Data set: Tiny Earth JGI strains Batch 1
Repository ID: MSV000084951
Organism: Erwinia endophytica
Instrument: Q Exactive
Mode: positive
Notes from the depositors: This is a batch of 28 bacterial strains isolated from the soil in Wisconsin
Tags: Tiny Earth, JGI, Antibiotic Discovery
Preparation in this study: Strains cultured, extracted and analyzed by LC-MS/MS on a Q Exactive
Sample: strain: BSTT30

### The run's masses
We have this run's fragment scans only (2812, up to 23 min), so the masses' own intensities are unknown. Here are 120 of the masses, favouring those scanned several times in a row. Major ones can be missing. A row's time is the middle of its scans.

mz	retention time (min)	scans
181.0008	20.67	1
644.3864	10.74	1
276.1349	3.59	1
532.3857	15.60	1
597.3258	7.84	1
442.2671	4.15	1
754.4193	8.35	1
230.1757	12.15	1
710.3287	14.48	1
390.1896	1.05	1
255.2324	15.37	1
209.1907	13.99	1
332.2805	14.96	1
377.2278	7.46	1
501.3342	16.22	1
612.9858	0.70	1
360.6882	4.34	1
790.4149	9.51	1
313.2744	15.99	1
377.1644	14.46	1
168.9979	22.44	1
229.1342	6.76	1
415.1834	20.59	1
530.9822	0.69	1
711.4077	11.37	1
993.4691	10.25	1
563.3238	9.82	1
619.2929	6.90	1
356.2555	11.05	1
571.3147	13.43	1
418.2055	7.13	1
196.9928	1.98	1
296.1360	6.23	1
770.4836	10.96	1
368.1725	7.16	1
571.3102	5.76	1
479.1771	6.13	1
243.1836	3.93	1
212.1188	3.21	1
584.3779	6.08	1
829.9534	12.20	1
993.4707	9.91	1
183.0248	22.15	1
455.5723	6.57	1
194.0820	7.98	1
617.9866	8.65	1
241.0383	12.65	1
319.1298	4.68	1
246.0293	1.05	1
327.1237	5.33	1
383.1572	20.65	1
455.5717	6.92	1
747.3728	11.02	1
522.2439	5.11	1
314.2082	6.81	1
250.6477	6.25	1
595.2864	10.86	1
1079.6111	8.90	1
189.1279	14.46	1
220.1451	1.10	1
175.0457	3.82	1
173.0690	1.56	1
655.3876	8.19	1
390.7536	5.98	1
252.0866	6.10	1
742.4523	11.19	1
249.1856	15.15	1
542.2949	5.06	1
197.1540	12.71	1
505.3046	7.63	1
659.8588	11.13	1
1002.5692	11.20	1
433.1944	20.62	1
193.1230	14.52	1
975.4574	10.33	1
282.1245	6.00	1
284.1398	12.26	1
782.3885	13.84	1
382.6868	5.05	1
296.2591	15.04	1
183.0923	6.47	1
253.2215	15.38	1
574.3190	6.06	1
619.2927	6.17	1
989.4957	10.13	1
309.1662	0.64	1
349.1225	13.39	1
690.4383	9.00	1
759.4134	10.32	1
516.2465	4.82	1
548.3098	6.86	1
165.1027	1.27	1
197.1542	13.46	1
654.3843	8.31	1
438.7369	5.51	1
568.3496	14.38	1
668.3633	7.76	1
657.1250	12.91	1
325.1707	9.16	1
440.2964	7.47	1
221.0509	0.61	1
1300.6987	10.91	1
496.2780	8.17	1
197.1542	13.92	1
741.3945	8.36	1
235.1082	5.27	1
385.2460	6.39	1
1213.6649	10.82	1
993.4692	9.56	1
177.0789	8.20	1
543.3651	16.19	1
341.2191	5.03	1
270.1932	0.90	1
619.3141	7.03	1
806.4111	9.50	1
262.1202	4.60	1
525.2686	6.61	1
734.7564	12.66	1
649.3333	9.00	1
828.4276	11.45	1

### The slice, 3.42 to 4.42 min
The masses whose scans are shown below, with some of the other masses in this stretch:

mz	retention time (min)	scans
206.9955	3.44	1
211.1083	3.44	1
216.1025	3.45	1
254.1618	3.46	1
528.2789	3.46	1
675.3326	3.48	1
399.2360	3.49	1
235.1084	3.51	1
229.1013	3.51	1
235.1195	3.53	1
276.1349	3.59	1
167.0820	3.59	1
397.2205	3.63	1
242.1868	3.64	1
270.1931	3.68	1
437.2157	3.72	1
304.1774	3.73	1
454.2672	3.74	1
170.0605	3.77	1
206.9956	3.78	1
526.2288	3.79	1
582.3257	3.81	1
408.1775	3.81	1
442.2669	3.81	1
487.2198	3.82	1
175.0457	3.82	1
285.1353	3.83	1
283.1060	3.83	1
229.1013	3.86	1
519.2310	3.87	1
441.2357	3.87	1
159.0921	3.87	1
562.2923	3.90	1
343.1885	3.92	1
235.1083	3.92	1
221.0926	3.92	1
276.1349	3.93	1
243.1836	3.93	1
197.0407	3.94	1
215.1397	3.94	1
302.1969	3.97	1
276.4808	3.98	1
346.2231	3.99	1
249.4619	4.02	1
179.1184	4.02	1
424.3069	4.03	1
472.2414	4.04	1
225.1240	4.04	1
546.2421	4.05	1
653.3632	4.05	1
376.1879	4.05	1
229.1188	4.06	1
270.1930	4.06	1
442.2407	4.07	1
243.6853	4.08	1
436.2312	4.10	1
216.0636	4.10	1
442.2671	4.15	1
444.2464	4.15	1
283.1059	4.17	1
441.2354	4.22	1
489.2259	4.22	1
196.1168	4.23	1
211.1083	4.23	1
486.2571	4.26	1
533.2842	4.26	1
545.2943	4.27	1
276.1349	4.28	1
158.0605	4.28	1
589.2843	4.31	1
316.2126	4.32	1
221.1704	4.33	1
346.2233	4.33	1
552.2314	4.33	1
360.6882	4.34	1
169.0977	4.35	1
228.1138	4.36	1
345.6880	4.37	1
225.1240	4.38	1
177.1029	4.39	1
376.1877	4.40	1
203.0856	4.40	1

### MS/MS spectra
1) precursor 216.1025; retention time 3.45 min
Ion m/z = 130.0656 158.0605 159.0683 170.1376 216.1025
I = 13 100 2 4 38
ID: Peaks explained: 158.0605 C10H8NO+, 130.0656 C9H8N+. C13H14NO2+; most likely C13H13NO2 as [M+H]+. No structure assigned.

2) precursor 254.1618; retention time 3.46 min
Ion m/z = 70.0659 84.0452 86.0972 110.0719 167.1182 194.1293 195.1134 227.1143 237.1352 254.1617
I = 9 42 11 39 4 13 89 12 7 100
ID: Assigned product ions: 195.1134 C10H15N2O2+, 194.1293 C10H16N3O+, 110.0719 C5H8N3+, 84.0452 C4H6NO+. C11H20N5O2+; most likely C11H19N5O2 as [M+H]+. No structure assigned.
Candidates for C11H19N5O2 [M+H]+, with the chance of each:
  0.23 Verpacamide A, NC(N)=NCCCC1NC(=O)C2CCCN2C1=O
  0.77 none of these

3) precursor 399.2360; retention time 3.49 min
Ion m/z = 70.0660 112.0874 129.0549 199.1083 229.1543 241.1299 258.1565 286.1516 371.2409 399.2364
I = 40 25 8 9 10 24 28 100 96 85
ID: Losses from the precursor: CO to 371.2409. Peaks explained: 371.2409 C16H31N6O4+, 286.1516 C11H20N5O4+, 70.0660 C4H8N+. Ion formula probably C17H31N6O5+.

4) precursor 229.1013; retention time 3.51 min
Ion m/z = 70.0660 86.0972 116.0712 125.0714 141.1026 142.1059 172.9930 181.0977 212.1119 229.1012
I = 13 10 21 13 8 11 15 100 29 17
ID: Assigned product ions: 181.0977 C9H13N2O2+, 125.0714 C6H9N2O+, 116.0712 C5H10NO2+, 70.0660 C4H8N+. C10H17N2O2S+; most likely C10H16N2O2S as [M+H]+. No structure assigned.
Candidates for C10H16N2O2S [M+H]+, with the chance of each:
  0.30 cyclo(methionylpropyl), CSCCC1NC(=O)C2CCCN2C1=O
  0.70 none of these

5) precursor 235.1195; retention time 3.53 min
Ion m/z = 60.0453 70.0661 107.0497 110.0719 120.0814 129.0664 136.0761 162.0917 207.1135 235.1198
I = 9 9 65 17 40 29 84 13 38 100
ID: Fragment formulas: 136.0761 C8H10NO+, 129.0664 C5H9N2O2+, 120.0814 C8H10N+, 107.0497 C7H7O+. Ion formula C11H15N4O2+; adduct and structure open.

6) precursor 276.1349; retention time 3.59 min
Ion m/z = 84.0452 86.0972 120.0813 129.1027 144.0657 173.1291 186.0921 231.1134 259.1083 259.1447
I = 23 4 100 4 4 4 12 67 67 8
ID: Fragments: 231.1134 C13H15N2O2+, 120.0813 C8H10N+. Ion formula C14H18N3O3+; adduct and structure open.

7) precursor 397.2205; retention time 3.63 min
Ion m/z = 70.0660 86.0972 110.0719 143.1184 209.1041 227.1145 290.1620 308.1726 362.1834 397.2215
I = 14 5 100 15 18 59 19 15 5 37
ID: Fragments: 308.1726 C14H22N5O3+, 290.1620 C14H20N5O2+, 227.1145 C9H15N4O3+, 209.1041 C9H13N4O2+, 143.1184 C7H15N2O+, 110.0719 C5H8N3+. C17H29N6O5+; most likely C17H28N6O5 as [M+H]+. No structure assigned.
Candidates for C17H28N6O5 [M+H]+, with the chance of each:
  0.12 CC(C)CC(NC(=O)CN)C(=O)NC(Cc1cnc[nH]1)C(=O)NC(C)C(=O)O (in silico)
  0.10 CCC(C)C(NC(=O)CN)C(=O)NC(Cc1cnc[nH]1)C(=O)NC(C)C(=O)O (in silico)
  0.78 none of these

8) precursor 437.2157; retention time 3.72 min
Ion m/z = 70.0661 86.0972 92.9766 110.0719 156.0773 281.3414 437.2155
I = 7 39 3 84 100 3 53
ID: Fragments: 156.0773 C6H10N3O2+, 110.0719 C5H8N3+, 86.0972 C5H12N+. Ion formula C19H29N6O6+; adduct and structure open. Likely class: Polypeptides.

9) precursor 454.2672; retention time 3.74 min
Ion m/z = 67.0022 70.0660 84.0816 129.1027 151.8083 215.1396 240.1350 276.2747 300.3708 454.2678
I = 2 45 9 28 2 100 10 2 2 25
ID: Assigned product ions: 240.1350 C11H18N3O3+, 215.1396 C10H19N2O3+, 129.1027 C6H13N2O+, 84.0816 C5H10N+, 70.0660 C4H8N+. Ion formula C21H36N5O6+; adduct and structure open.

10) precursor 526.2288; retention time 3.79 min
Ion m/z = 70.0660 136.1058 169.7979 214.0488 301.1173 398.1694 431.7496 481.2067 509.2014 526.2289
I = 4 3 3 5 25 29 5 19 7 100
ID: Losses from the precursor: CH3NO to 481.2067. Ion formula probably C24H33N5NaO7+.

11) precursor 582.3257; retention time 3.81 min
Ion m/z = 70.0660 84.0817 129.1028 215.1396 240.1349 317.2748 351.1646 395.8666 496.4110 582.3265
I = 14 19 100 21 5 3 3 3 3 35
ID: Fragment formulas: 215.1396 C10H19N2O3+, 129.1028 C6H13N2O+. C26H44N7O8+; most likely C26H43N7O8 as [M+H]+. No structure assigned. Likely class: Polypeptides.
Candidates for C26H43N7O8 [M+H]+, with the chance of each:
  0.21 CC(C)C(NC(=O)C1CCCN1C(=O)C(CCCCN)NC(=O)C(CCC(N)=O)NC(=O)C1CCC(=O)N1)C(=O)O (in silico)
  0.79 none of these

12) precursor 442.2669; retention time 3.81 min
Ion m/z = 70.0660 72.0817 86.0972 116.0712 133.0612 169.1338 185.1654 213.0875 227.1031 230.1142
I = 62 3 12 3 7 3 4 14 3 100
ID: Fragments: 230.1142 C9H16N3O4+, 213.0875 C9H13N2O4+, 70.0660 C4H8N+. C20H36N5O6+; most likely C20H35N5O6 as [M+H]+. No structure assigned.
Candidates for C20H35N5O6 [M+H]+, with the chance of each:
  0.07 CC(C)CC(N)C(=O)NC(C(=O)N1CCCC1C(=O)NC(CC(N)=O)C(=O)O)C(C)C (in silico)
  0.04 CCC(C)C(N)C(=O)NC(C(=O)N1CCCC1C(=O)NC(CC(N)=O)C(=O)O)C(C)C (in silico)
  0.89 none of these

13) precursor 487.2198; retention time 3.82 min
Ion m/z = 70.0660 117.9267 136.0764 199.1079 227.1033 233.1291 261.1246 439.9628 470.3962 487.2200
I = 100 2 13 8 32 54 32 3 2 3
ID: Assigned ions: 233.1291 C13H17N2O2+, 227.1033 C10H15N2O4+, 70.0660 C4H8N+. Ion formula C24H31N4O7+; adduct and structure open.

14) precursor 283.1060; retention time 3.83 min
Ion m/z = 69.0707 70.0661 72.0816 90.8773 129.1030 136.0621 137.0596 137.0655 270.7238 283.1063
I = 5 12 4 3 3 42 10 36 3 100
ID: cyclo(tyrosyl-prolyl), O=C1NC(Cc2ccc(O)cc2)C(=O)N2CCCC12 or a close isomer (C14H16N2O3, [M+Na]+). Likely class: Carboxylic acids and derivatives. This ion alone may not settle the call.

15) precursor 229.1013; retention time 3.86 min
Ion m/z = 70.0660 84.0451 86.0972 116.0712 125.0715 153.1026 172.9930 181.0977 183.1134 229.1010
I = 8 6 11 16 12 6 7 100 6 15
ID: Assigned ions: 181.0977 C9H13N2O2+, 125.0715 C6H9N2O+, 116.0712 C5H10NO2+. C10H17N2O2S+; most likely C10H16N2O2S as [M+H]+. No structure assigned.
Candidates for C10H16N2O2S [M+H]+, with the chance of each:
  0.30 cyclo(methionylpropyl), CSCCC1NC(=O)C2CCCN2C1=O
  0.70 none of these

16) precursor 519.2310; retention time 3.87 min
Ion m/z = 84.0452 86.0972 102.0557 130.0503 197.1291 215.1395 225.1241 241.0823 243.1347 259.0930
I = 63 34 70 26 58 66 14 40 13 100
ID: Peaks explained: 259.0930 C10H15N2O6+, 215.1395 C10H19N2O3+, 102.0557 C4H8NO2+, 84.0452 C4H6NO+. C21H35N4O11+; most likely C21H34N4O11 as [M+H]+. No structure assigned.
Candidates for C21H34N4O11 [M+H]+, with the chance of each:
  0.15 CC(C)CC(NC(=O)C(N)CCC(=O)O)C(=O)NC(CCC(=O)O)C(=O)NC(CCC(=O)O)C(=O)O (in silico)
  0.85 none of these

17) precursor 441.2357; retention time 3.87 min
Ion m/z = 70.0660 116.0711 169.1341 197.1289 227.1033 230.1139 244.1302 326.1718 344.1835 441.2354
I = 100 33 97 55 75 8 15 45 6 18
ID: Assigned ions: 227.1033 C10H15N2O4+, 197.1289 C10H17N2O2+, 169.1341 C9H17N2O+, 70.0660 C4H8N+. C20H33N4O7+; most likely C20H32N4O7 as [M+H]+. No structure assigned. Likely class: Polypeptides.
Candidates for C20H32N4O7 [M+H]+, with the chance of each:
  0.22 CC(C)C(NC(=O)C1CCCN1)C(=O)NC(CCC(=O)O)C(=O)N1CCCC1C(=O)O (in silico)
  0.78 none of these

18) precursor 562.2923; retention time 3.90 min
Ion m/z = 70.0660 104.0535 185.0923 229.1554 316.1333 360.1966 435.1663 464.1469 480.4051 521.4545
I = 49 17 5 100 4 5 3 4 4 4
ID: C24H44N5O8S+; most likely C24H43N5O8S as [M+H]+. No structure assigned.
Candidates for C24H43N5O8S [M+H]+, with the chance of each:
  0.07 CSCCC(NC(=O)C(NC(=O)C(N)C(C)O)C(C)O)C(=O)N1CCCC1C(=O)NC(CC(C)C)C(=O)O (in silico)
  0.05 CCC(C)C(NC(=O)C1CCCN1C(=O)C(CCSC)NC(=O)C(NC(=O)C(N)C(C)O)C(C)O)C(=O)O (in silico)
  0.88 none of these

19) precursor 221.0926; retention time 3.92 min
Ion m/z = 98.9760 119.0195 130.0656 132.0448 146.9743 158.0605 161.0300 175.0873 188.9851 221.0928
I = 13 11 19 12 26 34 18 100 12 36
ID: Fragments: 175.0873 C10H11N2O+, 158.0605 C10H8NO+, 130.0656 C9H8N+. C11H13N2O3+; most likely C11H12N2O3 as [M+H]+. No structure assigned.
Candidates for C11H12N2O3 [M+H]+, with the chance of each:
  0.07 Oxindolylalanine, NC(CC1C(=O)Nc2ccccc21)C(=O)O
  0.04 2-hydroxy-tryptophan, NC(Cc1c(O)[nH]c2ccccc12)C(=O)O
  0.89 none of these

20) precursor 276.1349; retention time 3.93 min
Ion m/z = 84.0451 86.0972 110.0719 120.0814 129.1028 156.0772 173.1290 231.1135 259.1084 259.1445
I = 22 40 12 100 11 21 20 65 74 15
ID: Fragment formulas: 259.1084 C14H15N2O3+, 231.1135 C13H15N2O2+, 120.0814 C8H10N+. Ion formula C14H18N3O3+; adduct and structure open.

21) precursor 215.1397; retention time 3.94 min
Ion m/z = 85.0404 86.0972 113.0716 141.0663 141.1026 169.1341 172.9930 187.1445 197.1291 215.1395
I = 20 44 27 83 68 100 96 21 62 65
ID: Peaks explained: 197.1291 C10H17N2O2+, 169.1341 C9H17N2O+, 141.1026 C7H13N2O+, 141.0663 C6H9N2O2+. C10H19N2O3+; most likely C10H18N2O3 as [M+H]+. No structure assigned.
Candidates for C10H18N2O3 [M+H]+, with the chance of each:
  0.13 CC(C)CC1NC(=O)C(C(C)O)NC1=O
  0.07 3-butan-2-yl-6-(1-hydroxyethyl)piperazine-2,5-dione, CCC(C)C1NC(=O)C(C(C)O)NC1=O (in silico)
  0.03 CC(C)CC1NC(C(C)C(=O)O)NC1=O
  0.77 none of these

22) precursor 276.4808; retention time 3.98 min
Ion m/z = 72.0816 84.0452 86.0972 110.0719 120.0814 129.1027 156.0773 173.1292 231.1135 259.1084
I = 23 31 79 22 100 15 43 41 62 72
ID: Unknown.

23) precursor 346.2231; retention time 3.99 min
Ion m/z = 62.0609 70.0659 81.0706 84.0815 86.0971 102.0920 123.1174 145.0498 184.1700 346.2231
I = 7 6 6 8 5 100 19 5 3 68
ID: Assigned ions: 123.1174 C9H15+, 102.0920 C5H12NO+, 84.0815 C5H10N+. C17H32NO6+; most likely C17H31NO6 as [M+H]+. No structure assigned.
Candidates for C17H31NO6 [M+H]+, with the chance of each:
  0.16 CC1(C)CC(OC(=O)CCC(=O)OCCO)CC(C)(C)N1CCO (in silico)
  0.05 CC1(C)CC(OCCOC(=O)CCC(=O)O)CC(C)(C)N1CCO (in silico)
  0.79 none of these

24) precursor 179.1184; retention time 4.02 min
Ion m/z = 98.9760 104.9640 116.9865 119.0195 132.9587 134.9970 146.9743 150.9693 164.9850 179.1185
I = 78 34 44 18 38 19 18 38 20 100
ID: Ion formula probably C10H15N2O+. Much of the strong signal is not assigned to this ion.

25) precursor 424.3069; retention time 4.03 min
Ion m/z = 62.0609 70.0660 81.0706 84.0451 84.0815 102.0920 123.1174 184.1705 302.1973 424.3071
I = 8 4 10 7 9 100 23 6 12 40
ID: Fragments: 123.1174 C9H15+, 102.0920 C5H12NO+. Ion formula C24H42NO5+; adduct and structure open.

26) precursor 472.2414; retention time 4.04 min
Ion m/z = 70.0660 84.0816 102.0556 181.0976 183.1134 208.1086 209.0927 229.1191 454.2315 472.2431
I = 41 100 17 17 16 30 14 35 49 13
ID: Losses from the precursor: H2O to 454.2315. Assigned ions: 454.2315 C20H32N5O7+, 84.0816 C5H10N+. Ion formula probably C20H34N5O8+.

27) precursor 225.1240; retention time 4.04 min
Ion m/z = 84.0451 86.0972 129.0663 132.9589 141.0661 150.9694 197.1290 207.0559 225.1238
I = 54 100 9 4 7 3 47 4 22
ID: Assigned ions: 86.0972 C5H12N+, 84.0451 C4H6NO+. Ion formula C11H17N2O3+; adduct and structure open.
Candidates, with the chance of each:
  0.14 Pyroglutamylleucine, CC(C)CC(NC(=O)C1CCC(=O)N1)C(=O)O as [M+H-H2O]+
  0.13 CC(C)CC1NC(=O)C(CCC(=O)O)NC1=O as [M+H-H2O]+
  0.03 CC(C)CC1NC(=O)C2CC(=O)CN2C1=O as [M+H]+ (in silico)
  0.70 none of these

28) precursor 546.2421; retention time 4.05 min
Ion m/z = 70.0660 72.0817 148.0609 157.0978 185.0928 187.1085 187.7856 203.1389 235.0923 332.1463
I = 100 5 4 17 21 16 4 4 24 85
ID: Fragment formulas: 332.1463 C13H22N3O7+, 185.0928 C8H13N2O3+, 157.0978 C7H13N2O2+, 70.0660 C4H8N+. C22H36N5O11+; most likely C22H35N5O11 as [M+H]+. No structure assigned.
Candidates for C22H35N5O11 [M+H]+, with the chance of each:
  0.08 CC(C)C(NC(=O)C(N)CC(=O)O)C(=O)N1CCCC1C(=O)NC(CO)C(=O)NC(CCC(=O)O)C(=O)O (in silico)
  0.04 CC(C)C(N)C(=O)NC(CC(=O)O)C(=O)N1CCCC1C(=O)NC(CO)C(=O)NC(CCC(=O)O)C(=O)O (in silico)
  0.88 none of these

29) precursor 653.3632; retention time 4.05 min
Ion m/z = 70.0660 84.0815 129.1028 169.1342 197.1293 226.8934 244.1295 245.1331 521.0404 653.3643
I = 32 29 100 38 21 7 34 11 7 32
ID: Fragment formulas: 244.1295 C10H18N3O4+, 169.1342 C9H17N2O+, 129.1028 C6H13N2O+, 70.0660 C4H8N+. C29H49N8O9+; most likely C29H48N8O9 as [M+H]+. No structure assigned.

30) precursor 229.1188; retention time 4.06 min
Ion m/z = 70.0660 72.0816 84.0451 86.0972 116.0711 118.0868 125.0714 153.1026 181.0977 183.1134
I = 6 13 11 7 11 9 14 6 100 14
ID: Peaks explained: 183.1134 C9H15N2O2+, 181.0977 C9H13N2O2+, 125.0714 C6H9N2O+. Ion formula C10H17N2O4+; adduct and structure open.

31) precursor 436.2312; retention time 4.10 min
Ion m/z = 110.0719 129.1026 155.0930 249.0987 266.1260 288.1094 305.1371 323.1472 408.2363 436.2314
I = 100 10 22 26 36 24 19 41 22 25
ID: Assigned product ions: 323.1472 C13H19N6O4+, 266.1260 C11H16N5O3+, 249.0987 C11H13N4O3+, 110.0719 C5H8N3+. C19H30N7O5+; most likely C19H29N7O5 as [M+H]+. No structure assigned.

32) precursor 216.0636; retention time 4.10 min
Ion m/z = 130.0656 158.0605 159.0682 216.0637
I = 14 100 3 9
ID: Ion formula probably C10H11NNaO3+. This ion alone may not settle the call.

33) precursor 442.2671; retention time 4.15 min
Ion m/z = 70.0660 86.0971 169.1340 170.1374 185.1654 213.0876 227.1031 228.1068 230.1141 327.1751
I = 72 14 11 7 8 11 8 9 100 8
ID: Assigned product ions: 230.1141 C9H16N3O4+, 86.0971 C5H12N+, 70.0660 C4H8N+. C20H36N5O6+; most likely C20H35N5O6 as [M+H]+. No structure assigned.
Candidates for C20H35N5O6 [M+H]+, with the chance of each:
  0.07 CC(C)CC(N)C(=O)NC(C(=O)N1CCCC1C(=O)NC(CC(N)=O)C(=O)O)C(C)C (in silico)
  0.04 CCC(C)C(N)C(=O)NC(C(=O)N1CCCC1C(=O)NC(CC(N)=O)C(=O)O)C(C)C (in silico)
  0.89 none of these

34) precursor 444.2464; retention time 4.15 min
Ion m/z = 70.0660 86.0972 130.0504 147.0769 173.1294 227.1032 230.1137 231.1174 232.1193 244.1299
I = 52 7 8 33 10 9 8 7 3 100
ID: Fragments: 244.1299 C10H18N3O4+, 70.0660 C4H8N+. C19H34N5O7+; most likely C19H33N5O7 as [M+H]+. No structure assigned.

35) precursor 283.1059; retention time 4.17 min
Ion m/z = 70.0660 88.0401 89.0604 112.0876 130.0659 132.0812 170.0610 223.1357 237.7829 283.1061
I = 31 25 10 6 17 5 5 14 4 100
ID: cyclo(tyrosyl-prolyl), O=C1NC(Cc2ccc(O)cc2)C(=O)N2CCCC12 or a close isomer (C14H16N2O3, [M+Na]+). This ion alone may not settle the call.

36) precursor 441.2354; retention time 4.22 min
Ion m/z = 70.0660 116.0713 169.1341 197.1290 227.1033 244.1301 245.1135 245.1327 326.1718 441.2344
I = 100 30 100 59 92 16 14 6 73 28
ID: Assigned product ions: 326.1718 C15H24N3O5+, 227.1033 C10H15N2O4+, 197.1290 C10H17N2O2+, 169.1341 C9H17N2O+, 116.0713 C5H10NO2+, 70.0660 C4H8N+. C20H33N4O7+; most likely C20H32N4O7 as [M+H]+. No structure assigned. Likely class: Polypeptides.
Candidates for C20H32N4O7 [M+H]+, with the chance of each:
  0.22 CC(C)C(NC(=O)C1CCCN1)C(=O)NC(CCC(=O)O)C(=O)N1CCCC1C(=O)O (in silico)
  0.78 none of these

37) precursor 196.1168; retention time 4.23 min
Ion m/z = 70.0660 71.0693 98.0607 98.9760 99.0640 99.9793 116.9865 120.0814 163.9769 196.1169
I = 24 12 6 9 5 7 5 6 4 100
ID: Ion formula probably C10H15N2O2+. What was isolated is the M+1 isotope of that ion.

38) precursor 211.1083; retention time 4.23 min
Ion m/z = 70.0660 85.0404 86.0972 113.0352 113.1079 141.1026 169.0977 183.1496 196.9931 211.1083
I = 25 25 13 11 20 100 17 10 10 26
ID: Peaks explained: 141.1026 C7H13N2O+, 85.0404 C3H5N2O+. Ion formula C10H15N2O3+; adduct and structure open.

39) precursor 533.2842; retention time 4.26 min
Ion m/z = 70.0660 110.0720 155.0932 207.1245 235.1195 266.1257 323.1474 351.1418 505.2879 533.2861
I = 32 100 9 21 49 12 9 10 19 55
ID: Assigned product ions: 235.1195 C11H15N4O2+, 207.1245 C10H15N4O+, 110.0720 C5H8N3+, 70.0660 C4H8N+. C24H37N8O6+; most likely C24H36N8O6 as [M+H]+. No structure assigned. Likely class: Carboxylic acids and derivatives.

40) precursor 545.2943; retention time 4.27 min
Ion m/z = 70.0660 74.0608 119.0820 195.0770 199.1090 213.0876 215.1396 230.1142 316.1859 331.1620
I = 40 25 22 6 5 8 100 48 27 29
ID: Fragments: 230.1142 C9H16N3O4+, 215.1396 C10H19N2O3+. C23H41N6O9+; most likely C23H40N6O9 as [M+H]+. No structure assigned.

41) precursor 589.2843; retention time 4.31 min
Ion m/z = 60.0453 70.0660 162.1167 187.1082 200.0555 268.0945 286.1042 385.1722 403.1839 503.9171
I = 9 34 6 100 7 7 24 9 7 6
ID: Ion formula probably C24H41N6O11+. This spectrum alone may not be enough to confirm it.

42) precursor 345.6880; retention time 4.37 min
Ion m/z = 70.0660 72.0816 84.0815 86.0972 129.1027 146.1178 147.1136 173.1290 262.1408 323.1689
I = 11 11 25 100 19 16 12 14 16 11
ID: Fragments with one fitting formula: 129.1027 C6H13N2O+, 86.0972 C5H12N+, 84.0815 C5H10N+. Often a marker: 86.0972 (leucine or isoleucine immonium), 84.0815 (lysine or pipecolate immonium); isomers are possible.

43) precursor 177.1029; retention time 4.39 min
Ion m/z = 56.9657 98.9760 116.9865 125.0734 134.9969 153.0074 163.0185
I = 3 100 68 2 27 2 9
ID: Ion formula probably C10H13N2O+. This ion alone may not settle the call. Much of the strong signal is not assigned to this ion.

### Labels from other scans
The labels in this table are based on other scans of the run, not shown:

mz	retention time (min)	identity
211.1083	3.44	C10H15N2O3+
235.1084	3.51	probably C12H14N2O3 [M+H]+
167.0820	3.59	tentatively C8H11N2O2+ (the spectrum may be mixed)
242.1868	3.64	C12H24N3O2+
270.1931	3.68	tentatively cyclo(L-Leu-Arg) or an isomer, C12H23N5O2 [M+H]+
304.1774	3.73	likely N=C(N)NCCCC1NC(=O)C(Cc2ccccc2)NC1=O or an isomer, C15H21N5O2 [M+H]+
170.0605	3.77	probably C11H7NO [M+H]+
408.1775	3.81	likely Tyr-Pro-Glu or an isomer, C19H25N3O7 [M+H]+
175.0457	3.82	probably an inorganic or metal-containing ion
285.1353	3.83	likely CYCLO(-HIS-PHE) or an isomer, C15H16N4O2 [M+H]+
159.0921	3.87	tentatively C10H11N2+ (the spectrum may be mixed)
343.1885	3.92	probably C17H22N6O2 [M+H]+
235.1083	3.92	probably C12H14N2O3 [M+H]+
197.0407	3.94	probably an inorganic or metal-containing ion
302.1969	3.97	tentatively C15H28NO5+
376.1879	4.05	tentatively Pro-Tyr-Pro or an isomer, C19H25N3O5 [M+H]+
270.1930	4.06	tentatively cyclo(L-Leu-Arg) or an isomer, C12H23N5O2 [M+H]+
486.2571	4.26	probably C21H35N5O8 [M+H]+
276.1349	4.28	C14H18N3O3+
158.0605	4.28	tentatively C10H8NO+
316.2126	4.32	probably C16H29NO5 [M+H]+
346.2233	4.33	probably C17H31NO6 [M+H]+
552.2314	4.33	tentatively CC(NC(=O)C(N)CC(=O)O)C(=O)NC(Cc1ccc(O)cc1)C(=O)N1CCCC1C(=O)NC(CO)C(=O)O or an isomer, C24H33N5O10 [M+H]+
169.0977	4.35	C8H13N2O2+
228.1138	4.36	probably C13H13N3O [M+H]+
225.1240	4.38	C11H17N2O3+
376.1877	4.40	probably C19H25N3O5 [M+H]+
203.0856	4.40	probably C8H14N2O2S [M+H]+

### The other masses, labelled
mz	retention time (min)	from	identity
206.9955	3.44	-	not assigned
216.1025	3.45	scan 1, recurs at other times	probably C13H13NO2 [M+H]+ (perhaps background, or a peak's tail)
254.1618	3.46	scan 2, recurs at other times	probably C11H19N5O2 [M+H]+ (perhaps background, or a peak's tail)
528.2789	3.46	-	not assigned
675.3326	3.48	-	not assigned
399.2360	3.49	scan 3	tentatively C17H31N6O5+
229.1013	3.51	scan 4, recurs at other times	probably C10H16N2O2S [M+H]+ (perhaps background, or a peak's tail)
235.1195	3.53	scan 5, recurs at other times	C11H15N4O2+ (perhaps background, or a peak's tail)
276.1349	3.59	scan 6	C14H18N3O3+
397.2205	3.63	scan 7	probably C17H28N6O5 [M+H]+
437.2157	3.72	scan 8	C19H29N6O6+
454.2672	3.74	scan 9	C21H36N5O6+
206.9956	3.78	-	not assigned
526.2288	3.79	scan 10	tentatively C24H33N5NaO7+
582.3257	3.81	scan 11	probably C26H43N7O8 [M+H]+
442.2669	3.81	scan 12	probably C20H35N5O6 [M+H]+
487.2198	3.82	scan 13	C24H31N4O7+
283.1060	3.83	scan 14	likely cyclo(tyrosyl-prolyl) or an isomer, C14H16N2O3 [M+Na]+
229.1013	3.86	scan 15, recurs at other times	probably C10H16N2O2S [M+H]+ (perhaps background, or a peak's tail)
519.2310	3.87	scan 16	probably C21H34N4O11 [M+H]+
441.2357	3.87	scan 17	probably C20H32N4O7 [M+H]+
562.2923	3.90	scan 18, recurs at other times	probably C24H43N5O8S [M+H]+ (perhaps background, or a peak's tail)
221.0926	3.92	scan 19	probably C11H12N2O3 [M+H]+
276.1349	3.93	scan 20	C14H18N3O3+
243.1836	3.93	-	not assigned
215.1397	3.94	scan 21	probably C10H18N2O3 [M+H]+
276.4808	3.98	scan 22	not assigned
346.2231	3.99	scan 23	probably C17H31NO6 [M+H]+
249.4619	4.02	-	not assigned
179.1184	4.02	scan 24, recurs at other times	tentatively C10H15N2O+ (the spectrum may be mixed) (perhaps background, or a peak's tail)
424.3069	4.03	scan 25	C24H42NO5+
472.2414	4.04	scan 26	tentatively C20H34N5O8+
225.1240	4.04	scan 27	C11H17N2O3+
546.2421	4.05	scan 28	probably C22H35N5O11 [M+H]+
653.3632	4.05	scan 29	probably C29H48N8O9 [M+H]+
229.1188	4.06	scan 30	C10H17N2O4+
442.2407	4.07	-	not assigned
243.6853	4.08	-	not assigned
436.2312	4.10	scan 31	probably C19H29N7O5 [M+H]+
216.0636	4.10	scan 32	tentatively C10H11NNaO3+
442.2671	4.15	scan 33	probably C20H35N5O6 [M+H]+
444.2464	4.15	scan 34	probably C19H33N5O7 [M+H]+
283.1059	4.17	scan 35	likely cyclo(tyrosyl-prolyl) or an isomer, C14H16N2O3 [M+Na]+
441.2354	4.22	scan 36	probably C20H32N4O7 [M+H]+
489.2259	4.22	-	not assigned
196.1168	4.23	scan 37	perhaps an isotope peak of C10H15N2O2+
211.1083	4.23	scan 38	C10H15N2O3+
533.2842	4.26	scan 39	probably C24H36N8O6 [M+H]+
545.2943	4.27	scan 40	probably C23H40N6O9 [M+H]+
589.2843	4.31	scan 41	tentatively C24H41N6O11+
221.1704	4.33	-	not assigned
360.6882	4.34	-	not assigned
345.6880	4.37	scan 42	not assigned
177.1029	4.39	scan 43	tentatively C10H13N2O+ (the spectrum may be mixed)